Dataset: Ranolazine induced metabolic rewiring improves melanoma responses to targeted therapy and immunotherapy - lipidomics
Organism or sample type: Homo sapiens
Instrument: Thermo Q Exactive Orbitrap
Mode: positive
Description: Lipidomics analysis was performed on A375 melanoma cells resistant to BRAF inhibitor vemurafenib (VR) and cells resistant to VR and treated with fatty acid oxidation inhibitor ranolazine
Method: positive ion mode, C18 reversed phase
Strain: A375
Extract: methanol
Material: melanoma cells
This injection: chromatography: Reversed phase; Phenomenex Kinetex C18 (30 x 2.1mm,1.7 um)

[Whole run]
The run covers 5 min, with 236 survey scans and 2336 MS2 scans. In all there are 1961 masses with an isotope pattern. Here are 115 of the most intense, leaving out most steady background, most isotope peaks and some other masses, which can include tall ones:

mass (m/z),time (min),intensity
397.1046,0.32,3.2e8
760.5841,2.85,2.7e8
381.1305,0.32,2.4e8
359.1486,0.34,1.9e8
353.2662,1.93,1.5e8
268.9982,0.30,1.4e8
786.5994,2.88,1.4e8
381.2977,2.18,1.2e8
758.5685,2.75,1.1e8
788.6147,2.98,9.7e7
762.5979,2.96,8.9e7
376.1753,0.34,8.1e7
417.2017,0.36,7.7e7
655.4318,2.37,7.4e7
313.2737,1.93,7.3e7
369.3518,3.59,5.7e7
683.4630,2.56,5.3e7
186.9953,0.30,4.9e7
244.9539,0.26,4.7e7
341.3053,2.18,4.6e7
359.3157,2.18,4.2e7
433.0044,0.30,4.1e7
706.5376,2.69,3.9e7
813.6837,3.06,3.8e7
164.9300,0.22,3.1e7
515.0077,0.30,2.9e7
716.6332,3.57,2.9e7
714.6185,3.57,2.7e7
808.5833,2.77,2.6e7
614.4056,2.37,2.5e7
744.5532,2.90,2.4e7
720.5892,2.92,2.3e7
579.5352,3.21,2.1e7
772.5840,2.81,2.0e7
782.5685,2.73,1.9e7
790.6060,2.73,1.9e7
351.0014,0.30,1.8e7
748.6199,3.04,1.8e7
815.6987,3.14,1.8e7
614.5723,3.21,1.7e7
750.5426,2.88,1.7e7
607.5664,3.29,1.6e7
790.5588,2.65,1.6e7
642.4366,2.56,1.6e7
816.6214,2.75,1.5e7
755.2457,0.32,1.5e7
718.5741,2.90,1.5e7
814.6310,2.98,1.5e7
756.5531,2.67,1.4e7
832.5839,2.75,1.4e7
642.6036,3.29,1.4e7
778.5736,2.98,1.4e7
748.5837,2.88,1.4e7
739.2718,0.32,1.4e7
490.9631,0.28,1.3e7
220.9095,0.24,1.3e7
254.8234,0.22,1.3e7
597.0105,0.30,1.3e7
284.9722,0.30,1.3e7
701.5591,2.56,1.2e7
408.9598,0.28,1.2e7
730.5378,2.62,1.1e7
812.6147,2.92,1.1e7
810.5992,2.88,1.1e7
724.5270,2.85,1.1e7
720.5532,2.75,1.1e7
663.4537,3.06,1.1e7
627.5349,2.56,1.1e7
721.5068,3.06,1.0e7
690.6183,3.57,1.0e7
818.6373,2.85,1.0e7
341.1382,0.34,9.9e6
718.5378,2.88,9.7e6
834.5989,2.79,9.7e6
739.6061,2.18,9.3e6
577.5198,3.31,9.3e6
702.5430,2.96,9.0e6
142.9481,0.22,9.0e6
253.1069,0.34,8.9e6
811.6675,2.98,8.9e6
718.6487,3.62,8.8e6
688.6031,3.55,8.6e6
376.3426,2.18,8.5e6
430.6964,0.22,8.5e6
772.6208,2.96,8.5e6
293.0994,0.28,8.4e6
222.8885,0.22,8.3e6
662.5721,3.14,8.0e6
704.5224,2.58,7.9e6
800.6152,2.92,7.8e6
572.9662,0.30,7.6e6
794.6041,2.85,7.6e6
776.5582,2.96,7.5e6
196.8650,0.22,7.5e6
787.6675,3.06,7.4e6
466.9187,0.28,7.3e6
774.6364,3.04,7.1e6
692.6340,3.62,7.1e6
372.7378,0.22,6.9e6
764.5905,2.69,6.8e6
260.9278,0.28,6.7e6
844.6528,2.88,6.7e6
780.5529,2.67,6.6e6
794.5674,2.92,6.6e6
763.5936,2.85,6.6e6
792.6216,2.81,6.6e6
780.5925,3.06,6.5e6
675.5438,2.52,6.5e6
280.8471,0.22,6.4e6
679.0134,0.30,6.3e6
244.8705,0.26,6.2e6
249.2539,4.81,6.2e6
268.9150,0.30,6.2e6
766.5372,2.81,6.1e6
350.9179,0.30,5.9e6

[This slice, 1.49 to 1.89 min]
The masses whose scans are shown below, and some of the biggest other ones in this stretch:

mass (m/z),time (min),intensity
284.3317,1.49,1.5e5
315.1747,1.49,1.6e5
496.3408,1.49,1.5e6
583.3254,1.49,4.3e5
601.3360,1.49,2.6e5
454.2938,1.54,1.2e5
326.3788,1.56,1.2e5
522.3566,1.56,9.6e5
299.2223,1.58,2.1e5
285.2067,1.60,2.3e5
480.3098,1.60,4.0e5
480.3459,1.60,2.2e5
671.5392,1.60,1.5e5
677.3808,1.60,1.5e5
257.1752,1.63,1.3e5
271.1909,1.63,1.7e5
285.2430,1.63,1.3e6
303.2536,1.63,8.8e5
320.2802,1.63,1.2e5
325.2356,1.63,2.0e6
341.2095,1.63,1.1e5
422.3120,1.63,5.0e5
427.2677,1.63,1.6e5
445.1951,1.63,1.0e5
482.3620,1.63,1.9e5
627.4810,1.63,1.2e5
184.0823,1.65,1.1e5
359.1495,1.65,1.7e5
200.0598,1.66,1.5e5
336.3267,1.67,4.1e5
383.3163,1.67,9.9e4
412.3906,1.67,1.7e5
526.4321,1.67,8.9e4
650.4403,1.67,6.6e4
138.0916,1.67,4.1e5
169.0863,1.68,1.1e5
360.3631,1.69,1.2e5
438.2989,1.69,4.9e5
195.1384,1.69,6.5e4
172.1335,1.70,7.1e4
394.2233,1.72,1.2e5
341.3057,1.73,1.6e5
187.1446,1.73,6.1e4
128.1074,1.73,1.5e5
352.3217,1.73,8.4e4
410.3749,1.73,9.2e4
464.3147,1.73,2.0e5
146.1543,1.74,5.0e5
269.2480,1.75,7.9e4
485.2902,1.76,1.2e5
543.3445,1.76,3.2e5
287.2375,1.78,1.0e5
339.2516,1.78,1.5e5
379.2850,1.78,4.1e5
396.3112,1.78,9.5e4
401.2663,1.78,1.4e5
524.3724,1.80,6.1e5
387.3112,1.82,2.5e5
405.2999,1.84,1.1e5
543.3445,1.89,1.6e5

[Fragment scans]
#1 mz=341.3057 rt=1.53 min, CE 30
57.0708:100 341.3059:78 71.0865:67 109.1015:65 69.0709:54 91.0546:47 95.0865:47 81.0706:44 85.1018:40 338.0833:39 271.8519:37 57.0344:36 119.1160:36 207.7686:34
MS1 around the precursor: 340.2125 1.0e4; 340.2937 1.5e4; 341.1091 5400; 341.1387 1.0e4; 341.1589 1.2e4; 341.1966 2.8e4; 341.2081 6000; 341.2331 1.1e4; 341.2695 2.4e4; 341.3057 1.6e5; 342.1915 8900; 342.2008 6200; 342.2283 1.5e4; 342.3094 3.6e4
The ion is C21H41O3+. Confidence 1.00. Class: Glycerolipids. May be an in-source fragment.
Fragment ions:
- 57.0344 C3H5O+
- 57.0708 C4H9+
- 69.0709 C5H9+
- 71.0865 C5H11+
- 81.0706 C6H9+
- 85.1018 C6H13+
- 91.0546 C7H7+
- 95.0865 C7H11+
- 109.1015 C8H13+
- 341.3059 C21H41O3+ precursor

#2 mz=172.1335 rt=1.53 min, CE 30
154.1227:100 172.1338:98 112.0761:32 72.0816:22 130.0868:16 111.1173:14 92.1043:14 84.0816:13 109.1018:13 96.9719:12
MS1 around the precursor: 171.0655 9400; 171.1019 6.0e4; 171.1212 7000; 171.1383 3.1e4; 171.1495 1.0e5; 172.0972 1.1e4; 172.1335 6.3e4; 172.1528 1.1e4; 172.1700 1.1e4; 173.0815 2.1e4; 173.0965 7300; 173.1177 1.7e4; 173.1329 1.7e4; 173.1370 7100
The ion is C9H18NO2+. Confidence 0.99.
Fragment ions:
- 72.0816 C4H10N+ (loss of C5H8O2)
- 84.0816 C5H10N+ (loss of C4H8O2)
- 109.1018 C8H13+ (loss of CH5NO2)
- 111.1173 C8H15+ (loss of CH3NO2)
- 112.0761 C6H10NO+ (loss of C3H8O)
- 130.0868 C6H12NO2+ (loss of C3H6)
- 154.1227 C9H16NO+ (loss of H2O)
- 172.1338 C9H18NO2+ precursor

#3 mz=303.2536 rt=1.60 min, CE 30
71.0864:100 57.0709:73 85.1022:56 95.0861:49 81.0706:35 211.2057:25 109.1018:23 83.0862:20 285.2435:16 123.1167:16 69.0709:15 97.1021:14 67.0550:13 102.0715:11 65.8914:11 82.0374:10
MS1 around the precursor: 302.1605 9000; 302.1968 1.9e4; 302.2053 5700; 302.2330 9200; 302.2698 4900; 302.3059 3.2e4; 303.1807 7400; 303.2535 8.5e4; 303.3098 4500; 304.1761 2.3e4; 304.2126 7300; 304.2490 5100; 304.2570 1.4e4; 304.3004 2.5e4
[M+H]+ of MG 14:0, C17H34O4; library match, given at the level the spectrum supports. (monoacylglycerol).
Fragment ions:
- 57.0709 C4H9+
- 67.0550 C5H7+
- 69.0709 C5H9+
- 71.0864 C5H11+
- 81.0706 C6H9+
- 83.0862 C6H11+
- 85.1022 C6H13+
- 95.0861 C7H11+
- 97.1021 C7H13+
- 109.1018 C8H13+
- 123.1167 C9H15+
- 285.2435 C17H33O3+ (loss of H2O)

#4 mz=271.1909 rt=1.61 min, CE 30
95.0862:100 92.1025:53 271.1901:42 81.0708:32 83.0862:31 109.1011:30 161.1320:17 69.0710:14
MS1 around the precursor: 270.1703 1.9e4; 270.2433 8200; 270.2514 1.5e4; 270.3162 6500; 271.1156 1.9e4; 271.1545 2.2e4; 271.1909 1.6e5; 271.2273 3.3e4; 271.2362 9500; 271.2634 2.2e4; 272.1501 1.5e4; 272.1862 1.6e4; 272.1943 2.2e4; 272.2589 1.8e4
The ion is C15H27O4+. Confidence 0.99.
Fragment ions:
- 69.0710 C5H9+
- 81.0708 C6H9+ (loss of C9H18O4)
- 83.0862 C6H11+ (loss of C9H16O4)
- 95.0862 C7H11+ (loss of C8H16O4)
- 109.1011 C8H13+ (loss of C7H14O4)
- 271.1901 C15H27O4+ precursor

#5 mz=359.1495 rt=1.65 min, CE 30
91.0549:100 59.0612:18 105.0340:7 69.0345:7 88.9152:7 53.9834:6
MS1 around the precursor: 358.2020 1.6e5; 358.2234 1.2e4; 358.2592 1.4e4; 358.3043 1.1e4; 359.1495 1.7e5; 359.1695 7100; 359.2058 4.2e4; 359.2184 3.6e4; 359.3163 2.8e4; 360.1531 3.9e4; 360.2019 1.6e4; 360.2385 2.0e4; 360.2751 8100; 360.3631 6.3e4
Likely formula C20H22O6 ([M+H]+, ion C20H23O6+). Confidence 0.85.
Fragment ions:
- 69.0345 C4H5O+
- 91.0549 C7H7+
- 105.0340 C7H5O+

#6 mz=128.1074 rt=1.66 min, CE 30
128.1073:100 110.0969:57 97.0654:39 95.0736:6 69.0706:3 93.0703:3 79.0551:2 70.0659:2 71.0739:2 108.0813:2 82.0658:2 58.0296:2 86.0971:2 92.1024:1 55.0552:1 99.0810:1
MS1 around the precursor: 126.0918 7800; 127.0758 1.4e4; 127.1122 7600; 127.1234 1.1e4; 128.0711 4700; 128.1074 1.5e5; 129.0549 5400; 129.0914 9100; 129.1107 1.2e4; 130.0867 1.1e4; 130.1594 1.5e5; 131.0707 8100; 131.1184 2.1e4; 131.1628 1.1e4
The ion is C7H14NO+. Confidence 1.00.
Fragment ions:
- 69.0706 C5H9+ (loss of C2H5NO)
- 79.0551 C6H7+
- 93.0703 C7H9+ (loss of H2O + NH3)
- 97.0654 C6H9O+ (loss of CH5N)
- 110.0969 C7H12N+ (loss of H2O)
- 128.1073 C7H14NO+ precursor

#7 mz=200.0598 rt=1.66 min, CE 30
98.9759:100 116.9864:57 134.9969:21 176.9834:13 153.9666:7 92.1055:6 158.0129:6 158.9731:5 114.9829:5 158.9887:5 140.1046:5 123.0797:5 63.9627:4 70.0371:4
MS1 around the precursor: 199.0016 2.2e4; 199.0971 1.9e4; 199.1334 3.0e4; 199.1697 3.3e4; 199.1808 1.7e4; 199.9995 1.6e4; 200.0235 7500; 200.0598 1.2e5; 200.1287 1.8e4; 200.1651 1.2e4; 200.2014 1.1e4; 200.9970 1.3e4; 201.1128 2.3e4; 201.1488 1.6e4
Reads as calcium adduct ion (CaC7H14NO3+). Confidence 0.78.

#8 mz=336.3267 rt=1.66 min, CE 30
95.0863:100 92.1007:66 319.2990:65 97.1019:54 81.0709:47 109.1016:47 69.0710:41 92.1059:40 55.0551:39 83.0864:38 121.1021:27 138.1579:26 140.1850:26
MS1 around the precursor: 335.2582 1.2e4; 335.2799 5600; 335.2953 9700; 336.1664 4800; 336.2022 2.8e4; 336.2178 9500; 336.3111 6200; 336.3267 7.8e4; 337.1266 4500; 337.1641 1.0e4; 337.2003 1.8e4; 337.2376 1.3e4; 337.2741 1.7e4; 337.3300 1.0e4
The ion is C22H42NO+. Confidence 0.96.
Fragment ions:
- 55.0551 C4H7+
- 69.0710 C5H9+
- 81.0709 C6H9+
- 83.0864 C6H11+
- 95.0863 C7H11+
- 97.1019 C7H13+
- 109.1016 C8H13+
- 121.1021 C9H13+

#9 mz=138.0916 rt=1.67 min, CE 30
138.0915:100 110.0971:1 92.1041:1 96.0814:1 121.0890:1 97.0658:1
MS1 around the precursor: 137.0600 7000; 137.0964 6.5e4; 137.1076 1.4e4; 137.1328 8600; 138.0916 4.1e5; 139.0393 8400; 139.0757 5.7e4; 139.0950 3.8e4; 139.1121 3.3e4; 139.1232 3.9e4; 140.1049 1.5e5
The ion is C8H12NO+. Confidence 0.97.
Possible structures for C8H11NO [M+H]+ (probability):
- 4,5-dimethyl-1,3-dihydroazepin-2-one, CC1=C(C)CC(=O)NC=C1, p=26%
- other, p=74%
Fragment ions:
- 96.0814 C6H10N+ (loss of C2H2O)
- 97.0658 C6H9O+ (loss of C2H3N)
- 110.0971 C7H12N+ (loss of CO)
- 121.0890 C8H11N+•
- 138.0915 C8H12NO+ precursor

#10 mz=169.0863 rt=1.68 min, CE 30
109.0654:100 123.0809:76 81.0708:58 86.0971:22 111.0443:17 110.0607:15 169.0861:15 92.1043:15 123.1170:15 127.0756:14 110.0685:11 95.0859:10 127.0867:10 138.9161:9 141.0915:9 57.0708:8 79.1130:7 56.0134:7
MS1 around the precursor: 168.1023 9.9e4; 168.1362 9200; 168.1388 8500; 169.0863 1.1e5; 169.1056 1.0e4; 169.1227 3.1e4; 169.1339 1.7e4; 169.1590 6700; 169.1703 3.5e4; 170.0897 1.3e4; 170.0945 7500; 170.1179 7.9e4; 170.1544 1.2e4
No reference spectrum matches. Formula: undetermined. Mass differences fit C2H2O to 127.0756, CH2O2 to 123.0809, C2H4O2 to 109.0654, C2H2O3 to 95.0859. Low-mass fragments fit 123.0809 C8H11O+, 110.0607 C6H8NO+, 109.0654 C7H9O+, 95.0859 C7H11+, 81.0708 C6H9+, 57.0708 C4H9+.

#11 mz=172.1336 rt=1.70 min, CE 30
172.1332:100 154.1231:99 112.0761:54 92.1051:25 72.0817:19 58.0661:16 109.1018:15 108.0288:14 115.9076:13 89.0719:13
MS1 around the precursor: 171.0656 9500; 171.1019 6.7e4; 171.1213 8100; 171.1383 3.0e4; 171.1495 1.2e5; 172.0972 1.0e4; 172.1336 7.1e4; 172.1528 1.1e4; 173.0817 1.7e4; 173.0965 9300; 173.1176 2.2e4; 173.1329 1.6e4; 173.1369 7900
The ion is C9H18NO2+. Confidence 0.99.
Fragment ions:
- 58.0661 C3H8N+ (loss of C6H10O2)
- 72.0817 C4H10N+ (loss of C5H8O2)
- 109.1018 C8H13+ (loss of CH5NO2)
- 112.0761 C6H10NO+ (loss of C3H8O)
- 154.1231 C9H16NO+ (loss of H2O)
- 172.1332 C9H18NO2+ precursor

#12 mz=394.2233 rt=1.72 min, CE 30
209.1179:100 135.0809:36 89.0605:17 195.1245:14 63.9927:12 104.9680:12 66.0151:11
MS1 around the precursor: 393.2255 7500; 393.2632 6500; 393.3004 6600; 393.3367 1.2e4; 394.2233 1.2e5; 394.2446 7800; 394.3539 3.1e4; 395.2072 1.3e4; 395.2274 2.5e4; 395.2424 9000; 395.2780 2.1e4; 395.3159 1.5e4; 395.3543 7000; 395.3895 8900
Likely Bisphenol A bis(2,3-dihydroxypropyl) ether, CC(C)(c1ccc(OCC(O)CO)cc1)c1ccc(OCC(O)CO)cc1 or a close isomer (C21H28O6, [M+NH4]+). Confidence 0.87.
Possible structures for C21H28O6 [M+NH4]+ (probability):
- Bisphenol A bis(2,3-dihydroxypropyl) ether, CC(C)(c1ccc(OCC(O)CO)cc1)c1ccc(OCC(O)CO)cc1, p=45%
- other, p=55%
Fragment ions:
- 135.0809 C9H11O+
- 195.1245 C8H19O5+ (loss of C13H13NO)
- 209.1179 C12H17O3+ (loss of C9H15NO3)

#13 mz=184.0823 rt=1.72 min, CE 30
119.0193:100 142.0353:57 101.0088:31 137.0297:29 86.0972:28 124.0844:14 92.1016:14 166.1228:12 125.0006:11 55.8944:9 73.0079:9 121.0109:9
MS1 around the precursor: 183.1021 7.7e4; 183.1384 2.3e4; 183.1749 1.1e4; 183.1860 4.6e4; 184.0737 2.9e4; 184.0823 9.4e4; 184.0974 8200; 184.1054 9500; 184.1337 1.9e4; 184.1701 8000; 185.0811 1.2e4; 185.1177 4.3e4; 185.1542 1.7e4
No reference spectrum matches. Formula: undetermined. Mass differences fit C3H6 to 142.0353.

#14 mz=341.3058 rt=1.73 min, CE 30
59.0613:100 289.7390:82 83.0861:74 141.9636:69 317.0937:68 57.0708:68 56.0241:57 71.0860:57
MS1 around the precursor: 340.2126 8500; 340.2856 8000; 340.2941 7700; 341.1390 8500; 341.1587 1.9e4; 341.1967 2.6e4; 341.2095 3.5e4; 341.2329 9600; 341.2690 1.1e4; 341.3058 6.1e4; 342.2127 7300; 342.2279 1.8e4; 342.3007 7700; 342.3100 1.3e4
Best ion formula, uncertain: C21H41O3+. This scan alone may not settle the call. Much of the strong signal is not assigned to this ion. The spectrum may be mixed.

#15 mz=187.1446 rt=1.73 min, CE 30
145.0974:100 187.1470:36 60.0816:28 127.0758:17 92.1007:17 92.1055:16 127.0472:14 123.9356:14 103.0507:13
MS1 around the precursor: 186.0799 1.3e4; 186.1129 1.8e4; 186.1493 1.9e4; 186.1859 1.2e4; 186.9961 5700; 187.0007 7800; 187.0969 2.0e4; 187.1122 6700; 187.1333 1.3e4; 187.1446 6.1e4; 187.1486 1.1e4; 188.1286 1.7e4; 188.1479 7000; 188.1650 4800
Best ion formula, uncertain: C9H19N2O2+. This scan alone may not settle the call. Confidence 0.86. The spectrum may be mixed.
Fragment ions:
- 60.0816 C3H10N+ (loss of C6H9NO2)
- 103.0507 C3H7N2O2+ (loss of C6H12)
- 127.0758 C7H11O2+ (loss of C2H8N2)
- 145.0974 C6H13N2O2+ (loss of C3H6)
- 187.1470 C9H19N2O2+ precursor

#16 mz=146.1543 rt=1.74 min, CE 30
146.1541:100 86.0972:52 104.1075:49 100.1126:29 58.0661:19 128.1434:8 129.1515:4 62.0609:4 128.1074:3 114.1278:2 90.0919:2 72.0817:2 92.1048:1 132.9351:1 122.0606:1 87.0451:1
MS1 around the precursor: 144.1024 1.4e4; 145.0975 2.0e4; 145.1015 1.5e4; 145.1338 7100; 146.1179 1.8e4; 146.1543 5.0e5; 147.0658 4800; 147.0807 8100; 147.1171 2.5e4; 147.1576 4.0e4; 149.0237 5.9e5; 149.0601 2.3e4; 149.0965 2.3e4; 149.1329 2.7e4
Likely formula C8H19NO ([M+H]+, ion C8H20NO+). Confidence 0.90. Class: Organonitrogen compounds.
Possible structures for C8H19NO [M+H]+ (probability):
- N-ethyl-N-propylpropan-1-amine oxide, CCC[N+]([O-])(CC)CCC, p=31%
- CCCC[N+](C)([O-])CCC (in silico), p=6%
- other, p=63%
Fragment ions:
- 58.0661 C3H8N+ (loss of C5H12O)
- 62.0609 C2H8NO+ (loss of C6H12)
- 86.0972 C5H12N+ (loss of C3H8O)
- 90.0919 C4H12NO+ (loss of C4H8)
- 100.1126 C6H14N+ (loss of C2H6O)
- 104.1075 C5H14NO+ (loss of C3H6)
- 114.1278 C7H16N+ (loss of CH4O)
- 128.1434 C8H18N+ (loss of H2O)
- 146.1541 C8H20NO+ precursor

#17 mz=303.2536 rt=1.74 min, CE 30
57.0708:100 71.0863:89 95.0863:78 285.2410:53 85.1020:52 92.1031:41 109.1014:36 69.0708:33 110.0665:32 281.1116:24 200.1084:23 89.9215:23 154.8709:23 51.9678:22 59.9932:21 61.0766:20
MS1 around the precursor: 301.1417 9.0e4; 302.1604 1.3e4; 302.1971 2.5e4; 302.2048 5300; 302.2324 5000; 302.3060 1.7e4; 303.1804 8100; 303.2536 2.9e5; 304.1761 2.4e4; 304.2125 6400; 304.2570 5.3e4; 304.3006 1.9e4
Likely formula C17H34O4 ([M+H]+, ion C17H35O4+). This scan alone may not settle the call. Confidence 0.89.
Fragment ions:
- 57.0708 C4H9+
- 69.0708 C5H9+
- 71.0863 C5H11+
- 85.1020 C6H13+
- 95.0863 C7H11+
- 109.1014 C8H13+

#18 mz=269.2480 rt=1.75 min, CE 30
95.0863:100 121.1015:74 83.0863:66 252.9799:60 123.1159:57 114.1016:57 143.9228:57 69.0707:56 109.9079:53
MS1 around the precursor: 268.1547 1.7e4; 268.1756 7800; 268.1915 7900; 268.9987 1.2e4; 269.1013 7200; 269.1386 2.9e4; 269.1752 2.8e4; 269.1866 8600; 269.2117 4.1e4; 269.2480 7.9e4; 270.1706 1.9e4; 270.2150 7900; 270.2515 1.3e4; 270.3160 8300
The ion is C17H33O2+. Confidence 0.95.
Possible structures for C17H32O2 [M+H]+ (probability):
- oxacyclooctadecan-2-one, O=C1CCCCCCCCCCCCCCCCO1, p=34%
- 9Z-Pentadecenyl acetate, CCCCCC=CCCCCCCCCOC(C)=O, p=4%
- other, p=62%
Fragment ions:
- 69.0707 C5H9+
- 83.0863 C6H11+ (loss of C11H22O2)
- 95.0863 C7H11+ (loss of C10H22O2)
- 121.1015 C9H13+

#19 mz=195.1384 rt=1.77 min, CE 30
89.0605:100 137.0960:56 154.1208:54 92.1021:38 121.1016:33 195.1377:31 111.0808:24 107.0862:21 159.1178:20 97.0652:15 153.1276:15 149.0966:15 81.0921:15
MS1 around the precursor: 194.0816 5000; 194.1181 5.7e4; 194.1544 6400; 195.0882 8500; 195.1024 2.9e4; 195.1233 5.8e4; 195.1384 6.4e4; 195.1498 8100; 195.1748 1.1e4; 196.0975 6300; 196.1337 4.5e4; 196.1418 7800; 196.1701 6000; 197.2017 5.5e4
Likely formula C12H18O2 ([M+H]+, ion C12H19O2+). Confidence 0.84. The spectrum may be mixed.
Possible structures for C12H18O2 [M+H]+ (probability):
- C=C(C)C1CC=C(C)C(OC(C)=O)C1, p=22%
- other, p=78%
Fragment ions:
- 97.0652 C6H9O+ (loss of C6H10O)
- 107.0862 C8H11+ (loss of C4H8O2)
- 111.0808 C7H11O+ (loss of C5H8O)
- 121.1016 C9H13+ (loss of C3H6O2)
- 137.0960 C9H13O+ (loss of C3H6O)
- 149.0966 C10H13O+ (loss of C2H6O)
- 153.1276 C10H17O+ (loss of C2H2O)
- 159.1178 C12H15+ (loss of 2 H2O)
- 195.1377 C12H19O2+ precursor

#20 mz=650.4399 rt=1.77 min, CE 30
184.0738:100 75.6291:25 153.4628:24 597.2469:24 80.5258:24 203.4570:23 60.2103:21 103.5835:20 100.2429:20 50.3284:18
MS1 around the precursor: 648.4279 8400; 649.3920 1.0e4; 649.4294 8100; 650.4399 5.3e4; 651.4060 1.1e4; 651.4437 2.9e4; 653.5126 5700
Best ion formula, uncertain: C33H65NO9P+. This scan alone may not settle the call. Much of the strong signal is not assigned to this ion.

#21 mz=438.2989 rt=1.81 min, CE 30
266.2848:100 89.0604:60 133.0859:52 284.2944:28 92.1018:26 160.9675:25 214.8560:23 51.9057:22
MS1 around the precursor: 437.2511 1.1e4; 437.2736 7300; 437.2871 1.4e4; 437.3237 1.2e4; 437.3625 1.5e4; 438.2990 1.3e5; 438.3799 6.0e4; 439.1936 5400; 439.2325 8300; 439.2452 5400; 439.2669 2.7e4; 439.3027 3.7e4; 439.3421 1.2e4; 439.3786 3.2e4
Likely the lipid LPE O-16:1 (C21H44NO6P, [M+H]+). This scan alone may not settle the call. Confidence 0.76.
Fragment ions:
- 266.2848 C18H36N+ (loss of C3H9O6P)

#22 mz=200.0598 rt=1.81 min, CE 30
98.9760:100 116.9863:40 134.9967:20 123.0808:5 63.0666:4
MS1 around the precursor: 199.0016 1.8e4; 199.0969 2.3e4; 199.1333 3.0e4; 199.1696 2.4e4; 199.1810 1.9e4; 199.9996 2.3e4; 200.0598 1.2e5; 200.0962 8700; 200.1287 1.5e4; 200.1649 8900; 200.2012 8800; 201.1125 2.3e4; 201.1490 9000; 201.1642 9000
Reads as calcium adduct ion (CaC7H14NO3+). Confidence 0.78.

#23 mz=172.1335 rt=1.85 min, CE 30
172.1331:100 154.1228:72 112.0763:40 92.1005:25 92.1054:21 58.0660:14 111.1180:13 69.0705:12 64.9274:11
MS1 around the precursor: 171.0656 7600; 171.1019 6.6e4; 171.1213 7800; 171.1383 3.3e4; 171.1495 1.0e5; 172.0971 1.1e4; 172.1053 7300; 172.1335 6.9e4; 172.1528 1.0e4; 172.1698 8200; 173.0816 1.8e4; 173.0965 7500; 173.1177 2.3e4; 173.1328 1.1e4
The ion is C9H18NO2+. Confidence 0.99.
Fragment ions:
- 58.0660 C3H8N+ (loss of C6H10O2)
- 69.0705 C5H9+ (loss of C4H9NO2)
- 111.1180 C8H15+ (loss of CH3NO2)
- 112.0763 C6H10NO+ (loss of C3H8O)
- 154.1228 C9H16NO+ (loss of H2O)
- 172.1331 C9H18NO2+ precursor

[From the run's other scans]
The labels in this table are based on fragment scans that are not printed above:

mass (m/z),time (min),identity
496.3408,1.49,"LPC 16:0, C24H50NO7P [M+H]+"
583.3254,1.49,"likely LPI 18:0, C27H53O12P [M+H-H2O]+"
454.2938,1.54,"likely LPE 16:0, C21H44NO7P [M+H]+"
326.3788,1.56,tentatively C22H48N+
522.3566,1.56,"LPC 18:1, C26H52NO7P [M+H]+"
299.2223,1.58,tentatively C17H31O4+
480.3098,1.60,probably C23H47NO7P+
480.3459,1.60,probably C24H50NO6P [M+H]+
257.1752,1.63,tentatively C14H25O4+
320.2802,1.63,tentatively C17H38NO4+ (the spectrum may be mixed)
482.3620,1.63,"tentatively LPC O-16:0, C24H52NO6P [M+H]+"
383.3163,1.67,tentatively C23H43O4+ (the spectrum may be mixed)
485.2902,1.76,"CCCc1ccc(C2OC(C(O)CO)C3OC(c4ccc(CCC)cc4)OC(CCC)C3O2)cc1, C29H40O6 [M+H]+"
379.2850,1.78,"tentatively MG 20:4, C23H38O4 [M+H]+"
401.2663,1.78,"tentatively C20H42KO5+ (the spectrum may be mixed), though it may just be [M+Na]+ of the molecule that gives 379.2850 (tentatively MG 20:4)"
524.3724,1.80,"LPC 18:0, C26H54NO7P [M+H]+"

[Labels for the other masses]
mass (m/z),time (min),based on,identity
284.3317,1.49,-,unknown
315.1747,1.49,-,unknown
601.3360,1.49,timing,probably [M+H]+ of the molecule that gives 583.3254 (likely LPI 18:0)
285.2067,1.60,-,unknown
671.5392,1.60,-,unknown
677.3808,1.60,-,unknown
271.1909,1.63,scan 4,C15H27O4+
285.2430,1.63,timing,probably [M+H-H2O]+ of the molecule that gives 303.2536 (putatively MG 14:0)
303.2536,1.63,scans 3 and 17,"putatively MG 14:0, C17H34O4 [M+H]+"
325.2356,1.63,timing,probably [M+Na]+ of the molecule that gives 303.2536 (putatively MG 14:0)
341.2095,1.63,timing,probably [M+K]+ of the molecule that gives 303.2536 (putatively MG 14:0)
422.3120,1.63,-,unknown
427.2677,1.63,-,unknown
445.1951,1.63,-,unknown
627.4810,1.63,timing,probably [2M+Na]+ of the molecule that gives 303.2536 (putatively MG 14:0)
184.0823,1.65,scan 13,unknown
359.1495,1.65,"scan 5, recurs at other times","probably C20H22O6 [M+H]+ (perhaps background, or a peak's tail)"
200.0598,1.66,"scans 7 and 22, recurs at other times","probably a calcium adduct ion (perhaps background, or a peak's tail)"
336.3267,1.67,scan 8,C22H42NO+
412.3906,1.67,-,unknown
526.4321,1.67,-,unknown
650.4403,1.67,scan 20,tentatively C33H65NO9P+ (the spectrum may be mixed)
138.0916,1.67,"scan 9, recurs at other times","C8H12NO+ (perhaps background, or a peak's tail)"
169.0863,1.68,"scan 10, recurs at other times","unknown (perhaps background, or a peak's tail)"
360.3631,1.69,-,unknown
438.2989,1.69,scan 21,"likely LPE O-16:1, C21H44NO6P [M+H]+"
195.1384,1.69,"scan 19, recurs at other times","probably C12H18O2 [M+H]+ (the spectrum may be mixed) (perhaps background, or a peak's tail)"
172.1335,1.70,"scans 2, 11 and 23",C9H18NO2+
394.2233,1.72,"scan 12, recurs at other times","likely Bisphenol A bis(2,3-dihydroxypropyl) ether or an isomer, C21H28O6 [M+NH4]+, usually a lab contaminant (perhaps background, or a peak's tail)"
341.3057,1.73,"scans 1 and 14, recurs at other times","C21H41O3+ (perhaps background, or a peak's tail)"
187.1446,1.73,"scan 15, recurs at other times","tentatively C9H19N2O2+ (the spectrum may be mixed) (perhaps background, or a peak's tail)"
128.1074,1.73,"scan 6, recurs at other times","C7H14NO+ (perhaps background, or a peak's tail)"
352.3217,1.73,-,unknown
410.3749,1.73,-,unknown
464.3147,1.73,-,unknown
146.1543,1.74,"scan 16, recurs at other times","probably C8H19NO [M+H]+ (perhaps background, or a peak's tail)"
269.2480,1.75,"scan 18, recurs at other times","C17H33O2+ (perhaps background, or a peak's tail)"
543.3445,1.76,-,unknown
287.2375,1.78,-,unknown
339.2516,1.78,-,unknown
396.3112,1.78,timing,probably [M+NH4]+ of the molecule that gives 379.2850 (tentatively MG 20:4)
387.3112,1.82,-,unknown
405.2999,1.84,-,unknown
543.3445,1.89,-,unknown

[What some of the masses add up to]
- At 1.49 min, 2 masses probably come from one molecule, likely LPI 18:0 (C27H53O12P): 583.3254 [M+H-H2O]+ and 601.3360 [M+H]+.
- At 1.63 min, 5 masses probably come from one molecule, putatively MG 14:0 (C17H34O4): 303.2536 [M+H]+, 325.2356 [M+Na]+, 341.2095 [M+K]+, 285.2430 [M+H-H2O]+ and 627.4810 [2M+Na]+.
- At 1.78 min, 2 masses probably come from one molecule, tentatively MG 20:4 (C23H38O4): 379.2850 [M+H]+ and 396.3112 [M+NH4]+.